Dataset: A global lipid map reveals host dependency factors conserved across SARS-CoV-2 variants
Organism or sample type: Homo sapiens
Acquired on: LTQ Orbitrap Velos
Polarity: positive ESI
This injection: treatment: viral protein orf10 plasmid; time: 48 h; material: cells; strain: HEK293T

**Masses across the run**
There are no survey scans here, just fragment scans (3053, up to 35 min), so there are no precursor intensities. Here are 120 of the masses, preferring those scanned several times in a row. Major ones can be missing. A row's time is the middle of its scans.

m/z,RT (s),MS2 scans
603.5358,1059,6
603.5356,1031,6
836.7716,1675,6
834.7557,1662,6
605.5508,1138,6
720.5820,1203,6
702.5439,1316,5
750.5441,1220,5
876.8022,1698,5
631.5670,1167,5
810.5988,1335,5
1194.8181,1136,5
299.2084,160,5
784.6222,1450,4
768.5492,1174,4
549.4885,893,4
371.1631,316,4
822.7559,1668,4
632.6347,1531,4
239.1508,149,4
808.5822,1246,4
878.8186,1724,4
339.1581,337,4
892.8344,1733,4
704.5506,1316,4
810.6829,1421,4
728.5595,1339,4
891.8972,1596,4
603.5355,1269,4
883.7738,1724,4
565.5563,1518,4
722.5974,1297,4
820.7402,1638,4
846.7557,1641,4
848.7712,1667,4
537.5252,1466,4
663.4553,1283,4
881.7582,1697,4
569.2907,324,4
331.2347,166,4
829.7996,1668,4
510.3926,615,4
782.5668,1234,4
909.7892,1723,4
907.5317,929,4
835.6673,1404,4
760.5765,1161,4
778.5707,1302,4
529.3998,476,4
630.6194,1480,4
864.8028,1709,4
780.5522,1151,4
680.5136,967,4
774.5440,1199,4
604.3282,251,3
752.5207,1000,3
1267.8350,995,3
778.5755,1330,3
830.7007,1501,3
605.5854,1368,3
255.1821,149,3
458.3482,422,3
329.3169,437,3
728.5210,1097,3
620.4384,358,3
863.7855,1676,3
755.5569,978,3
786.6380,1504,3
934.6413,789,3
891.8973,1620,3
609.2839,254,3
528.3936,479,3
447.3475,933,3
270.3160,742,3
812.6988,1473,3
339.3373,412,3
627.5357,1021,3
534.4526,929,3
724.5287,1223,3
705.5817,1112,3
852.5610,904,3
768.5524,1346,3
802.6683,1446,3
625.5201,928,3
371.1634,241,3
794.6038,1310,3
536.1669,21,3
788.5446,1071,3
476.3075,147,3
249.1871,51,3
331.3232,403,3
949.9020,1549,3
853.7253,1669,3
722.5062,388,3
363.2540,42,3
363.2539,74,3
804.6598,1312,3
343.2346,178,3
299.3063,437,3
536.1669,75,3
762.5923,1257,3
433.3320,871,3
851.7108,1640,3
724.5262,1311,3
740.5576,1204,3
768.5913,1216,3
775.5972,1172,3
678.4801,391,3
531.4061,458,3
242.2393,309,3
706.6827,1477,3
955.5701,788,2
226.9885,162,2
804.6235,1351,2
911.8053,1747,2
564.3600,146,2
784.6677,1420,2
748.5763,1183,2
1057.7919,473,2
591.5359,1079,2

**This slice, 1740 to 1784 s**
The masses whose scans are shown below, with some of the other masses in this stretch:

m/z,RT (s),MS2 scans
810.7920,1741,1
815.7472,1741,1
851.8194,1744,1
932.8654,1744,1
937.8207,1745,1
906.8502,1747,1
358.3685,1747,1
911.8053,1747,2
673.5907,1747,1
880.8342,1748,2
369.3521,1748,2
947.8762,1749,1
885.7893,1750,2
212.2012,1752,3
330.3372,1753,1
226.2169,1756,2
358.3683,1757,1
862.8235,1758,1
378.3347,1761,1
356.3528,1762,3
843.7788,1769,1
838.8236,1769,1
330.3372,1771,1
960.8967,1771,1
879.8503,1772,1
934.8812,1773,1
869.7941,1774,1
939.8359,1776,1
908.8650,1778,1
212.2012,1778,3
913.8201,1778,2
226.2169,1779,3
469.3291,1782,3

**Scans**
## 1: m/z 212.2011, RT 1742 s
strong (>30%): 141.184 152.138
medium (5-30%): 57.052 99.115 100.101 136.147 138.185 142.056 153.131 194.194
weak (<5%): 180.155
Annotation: Best ion formula, uncertain: C13H26NO+. Some main peaks are unassigned, so the spectrum may be mixed.

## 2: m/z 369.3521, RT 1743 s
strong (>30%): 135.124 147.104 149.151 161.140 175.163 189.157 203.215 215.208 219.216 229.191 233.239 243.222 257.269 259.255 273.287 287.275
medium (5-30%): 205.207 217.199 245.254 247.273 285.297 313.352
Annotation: Best ion formula, uncertain: C27H45+. A better scan would help confirm this. Some main peaks are unassigned, so the spectrum may be mixed.

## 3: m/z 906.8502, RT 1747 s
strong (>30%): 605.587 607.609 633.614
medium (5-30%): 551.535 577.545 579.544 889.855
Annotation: C57H112NO6+; most likely C57H108O6 as [M+NH4]+. No structure assigned. Class: Glycerolipids.
Fragment ions:
605.587: C40H77O3+

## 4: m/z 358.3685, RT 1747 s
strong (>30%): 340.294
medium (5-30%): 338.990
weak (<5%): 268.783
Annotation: The ion is C22H48NO2+. Some main peaks are unassigned, so the spectrum may be mixed.

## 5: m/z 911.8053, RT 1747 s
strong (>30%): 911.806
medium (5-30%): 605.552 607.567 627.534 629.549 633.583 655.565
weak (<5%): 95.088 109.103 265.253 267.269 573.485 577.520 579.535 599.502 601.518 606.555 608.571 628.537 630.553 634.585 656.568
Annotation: Appears at about the same time as scan 3, and together they fit one molecule, C57H108O6, as [M+NH4]+ there and [M+Na]+ here. The ion is then C57H108NaO6+.
Fragment ions:
265.253: C18H33O+
267.269: C18H35O+
573.485: C35H66NaO4+
577.520: C37H69O4+
599.502: C37H68NaO4+
605.552: C39H73O4+
607.567: C39H75O4+
627.534: C39H72NaO4+
655.565: C41H76NaO4+
911.806: C57H108NaO6+ (precursor)

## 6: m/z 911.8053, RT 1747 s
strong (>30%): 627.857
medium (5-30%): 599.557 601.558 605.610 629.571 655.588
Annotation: Elutes with scan 3, and the two masses fit one molecule, C57H108O6, as [M+NH4]+ there and [M+Na]+ here. So this ion is probably C57H108NaO6+.

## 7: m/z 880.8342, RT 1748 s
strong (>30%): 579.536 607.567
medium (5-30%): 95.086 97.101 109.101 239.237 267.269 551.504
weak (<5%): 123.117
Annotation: Level 3: TG 52:0 | C55H106O6 | [M+NH4]+. Sum composition; the individual chains are not resolved.
Fragment ions:
95.086: C7H11+
97.101: C7H13+
109.101: C8H13+
123.117: C9H15+
239.237: C16H31O+
267.269: C18H35O+
551.504: C35H67O4+
579.536: C37H71O4+
607.567: C39H75O4+

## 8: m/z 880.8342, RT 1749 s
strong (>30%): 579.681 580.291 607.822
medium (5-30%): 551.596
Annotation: Best ion formula, uncertain: C55H110NO6+.

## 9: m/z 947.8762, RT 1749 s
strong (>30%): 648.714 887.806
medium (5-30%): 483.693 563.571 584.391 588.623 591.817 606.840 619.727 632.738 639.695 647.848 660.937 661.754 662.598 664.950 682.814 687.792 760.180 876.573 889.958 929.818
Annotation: Best ion formula, uncertain: C59H115N2O6+. This ion alone may not settle the call.
Fragment ions:
887.806: C57H107O6+ (C2H8N2 lost)

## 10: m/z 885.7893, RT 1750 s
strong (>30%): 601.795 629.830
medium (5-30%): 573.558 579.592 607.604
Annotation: Comes out with scan 7, and together they fit one molecule, C55H106O6, as [M+NH4]+ there and [M+Na]+ here. That would make the ion C55H106NaO6+.

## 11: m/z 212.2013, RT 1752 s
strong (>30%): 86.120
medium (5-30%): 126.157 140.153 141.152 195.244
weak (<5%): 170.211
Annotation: C13H26NO+; most likely C13H25NO as [M+H]+. No structure assigned. Some main peaks are unassigned, so the spectrum may be mixed.

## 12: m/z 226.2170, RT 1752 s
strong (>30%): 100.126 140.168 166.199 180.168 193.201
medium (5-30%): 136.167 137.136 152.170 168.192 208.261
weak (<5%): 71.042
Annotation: Best ion formula, uncertain: C14H28NO+. A better scan would help confirm this. Some main peaks are unassigned, so the spectrum may be mixed.

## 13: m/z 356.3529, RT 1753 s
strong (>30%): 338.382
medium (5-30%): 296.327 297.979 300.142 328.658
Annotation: Best ion formula, uncertain: C22H46NO2+. Some main peaks are unassigned, so the spectrum may be mixed.

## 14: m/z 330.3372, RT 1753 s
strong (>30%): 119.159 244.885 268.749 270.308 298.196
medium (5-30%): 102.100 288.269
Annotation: The ion is C20H44NO2+. Some main peaks are unassigned, so the spectrum may be mixed.

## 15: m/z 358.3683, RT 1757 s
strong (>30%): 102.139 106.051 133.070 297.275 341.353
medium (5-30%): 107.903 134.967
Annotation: Best ion formula, uncertain: C22H48NO2+.

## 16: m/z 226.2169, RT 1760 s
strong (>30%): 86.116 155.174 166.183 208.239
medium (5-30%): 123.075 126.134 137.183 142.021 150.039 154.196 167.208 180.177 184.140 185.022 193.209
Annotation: Best ion formula, uncertain: C14H28NO+. A better scan would help confirm this. Some main peaks are unassigned, so the spectrum may be mixed.

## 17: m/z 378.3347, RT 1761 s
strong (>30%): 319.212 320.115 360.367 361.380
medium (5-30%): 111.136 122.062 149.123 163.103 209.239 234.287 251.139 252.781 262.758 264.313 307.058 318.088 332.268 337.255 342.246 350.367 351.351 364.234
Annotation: The ion is C22H45NNaO2+. This ion alone may not settle the call. Some main peaks are unassigned, so the spectrum may be mixed.

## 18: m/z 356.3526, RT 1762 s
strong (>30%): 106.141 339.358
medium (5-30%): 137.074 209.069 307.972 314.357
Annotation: The ion is C22H46NO2+. Some main peaks are unassigned, so the spectrum may be mixed.

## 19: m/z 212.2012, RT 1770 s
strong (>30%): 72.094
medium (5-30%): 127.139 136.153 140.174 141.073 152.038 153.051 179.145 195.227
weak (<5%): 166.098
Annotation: The ion is C13H26NO+.

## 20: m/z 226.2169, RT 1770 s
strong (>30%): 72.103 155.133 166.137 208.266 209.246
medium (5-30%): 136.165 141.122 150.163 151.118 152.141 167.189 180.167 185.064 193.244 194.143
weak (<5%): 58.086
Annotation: Best ion formula, uncertain: C14H28NO+. A better scan would help confirm this. Some main peaks are unassigned, so the spectrum may be mixed.

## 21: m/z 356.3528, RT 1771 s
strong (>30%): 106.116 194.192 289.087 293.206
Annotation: The ion is C22H46NO2+.

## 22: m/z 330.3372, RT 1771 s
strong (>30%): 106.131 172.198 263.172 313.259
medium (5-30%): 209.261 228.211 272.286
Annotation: The ion is C20H44NO2+. Some main peaks are unassigned, so the spectrum may be mixed.

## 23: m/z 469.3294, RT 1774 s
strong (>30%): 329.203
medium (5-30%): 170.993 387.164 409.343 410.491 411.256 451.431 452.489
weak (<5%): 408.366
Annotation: Best ion formula, uncertain: C28H46NaO4+. A better scan would help confirm this. Some main peaks are unassigned, so the spectrum may be mixed.

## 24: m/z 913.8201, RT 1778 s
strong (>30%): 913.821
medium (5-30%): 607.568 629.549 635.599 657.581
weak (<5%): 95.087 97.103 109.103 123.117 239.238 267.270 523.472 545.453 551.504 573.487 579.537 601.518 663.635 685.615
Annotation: C57H110NaO6+; most likely C57H110O6 as [M+Na]+. No structure assigned.
Fragment ions:
123.117: C9H15+
239.238: C16H31O+
267.270: C18H35O+
545.453: C33H62NaO4+
573.487: C35H66NaO4+
579.537: C37H71O4+
601.518: C37H70NaO4+
607.568: C39H75O4+
629.549: C39H74NaO4+
635.599: C41H79O4+
657.581: C41H78NaO4+
913.821: C57H110NaO6+ (precursor)

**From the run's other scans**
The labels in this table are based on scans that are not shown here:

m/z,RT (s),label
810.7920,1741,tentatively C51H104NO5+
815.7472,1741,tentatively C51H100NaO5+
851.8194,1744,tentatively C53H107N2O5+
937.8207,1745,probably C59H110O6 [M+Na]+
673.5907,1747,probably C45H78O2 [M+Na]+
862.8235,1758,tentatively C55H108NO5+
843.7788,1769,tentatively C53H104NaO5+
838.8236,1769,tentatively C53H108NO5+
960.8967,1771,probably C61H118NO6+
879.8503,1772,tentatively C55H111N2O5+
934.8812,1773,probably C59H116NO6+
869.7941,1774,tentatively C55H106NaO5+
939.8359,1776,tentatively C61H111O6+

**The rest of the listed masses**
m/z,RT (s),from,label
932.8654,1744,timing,probably [M+NH4]+ of the molecule that gives 937.8207 (C59H110O6)
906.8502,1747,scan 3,probably C57H108O6 [M+NH4]+
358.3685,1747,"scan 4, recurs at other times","probably C22H48NO2+ (the spectrum may be mixed) (perhaps background, or a peak's tail)"
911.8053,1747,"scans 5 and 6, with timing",probably [M+Na]+ of the molecule that gives 906.8502 (C57H108O6)
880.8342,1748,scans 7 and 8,"TG 52:0, C55H106O6 [M+NH4]+"
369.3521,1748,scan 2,tentatively C27H45+ (the spectrum may be mixed)
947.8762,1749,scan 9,tentatively C59H115N2O6+
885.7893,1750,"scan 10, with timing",probably [M+Na]+ of the molecule that gives 880.8342 (TG 52:0)
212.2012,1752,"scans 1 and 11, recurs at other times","probably C13H25NO [M+H]+ (the spectrum may be mixed) (perhaps background, or a peak's tail)"
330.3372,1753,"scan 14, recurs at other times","probably C20H44NO2+ (the spectrum may be mixed) (perhaps background, or a peak's tail)"
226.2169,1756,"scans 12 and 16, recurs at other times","tentatively C14H28NO+ (the spectrum may be mixed) (perhaps background, or a peak's tail)"
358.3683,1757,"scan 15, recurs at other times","tentatively C22H48NO2+ (perhaps background, or a peak's tail)"
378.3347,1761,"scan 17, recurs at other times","probably C22H45NNaO2+ (the spectrum may be mixed) (perhaps background, or a peak's tail)"
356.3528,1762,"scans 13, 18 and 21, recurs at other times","tentatively C22H46NO2+ (the spectrum may be mixed) (perhaps background, or a peak's tail)"
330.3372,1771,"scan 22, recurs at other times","probably C20H44NO2+ (the spectrum may be mixed) (perhaps background, or a peak's tail)"
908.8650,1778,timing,probably [M+NH4]+ of the molecule that gives 913.8201 (C57H110O6)
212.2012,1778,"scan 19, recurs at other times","C13H26NO+ (perhaps background, or a peak's tail)"
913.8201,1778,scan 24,probably C57H110O6 [M+Na]+
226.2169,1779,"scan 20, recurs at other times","tentatively C14H28NO+ (the spectrum may be mixed) (perhaps background, or a peak's tail)"
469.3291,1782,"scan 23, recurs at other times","tentatively C28H46NaO4+ (the spectrum may be mixed) (perhaps background, or a peak's tail)"

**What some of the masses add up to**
- At 1745 s, 2 masses probably come from one molecule, C59H110O6: 937.8207 [M+Na]+ and 932.8654 [M+NH4]+.
- At 1747 s, 2 masses probably come from one molecule, C57H108O6: 906.8502 [M+NH4]+ and 911.8053 [M+Na]+.
- At 1748 s, 2 masses probably come from one molecule, TG 52:0 (C55H106O6): 880.8342 [M+NH4]+ and 885.7893 [M+Na]+.
- At 1778 s, 2 masses probably come from one molecule, C57H110O6: 913.8201 [M+Na]+ and 908.8650 [M+NH4]+.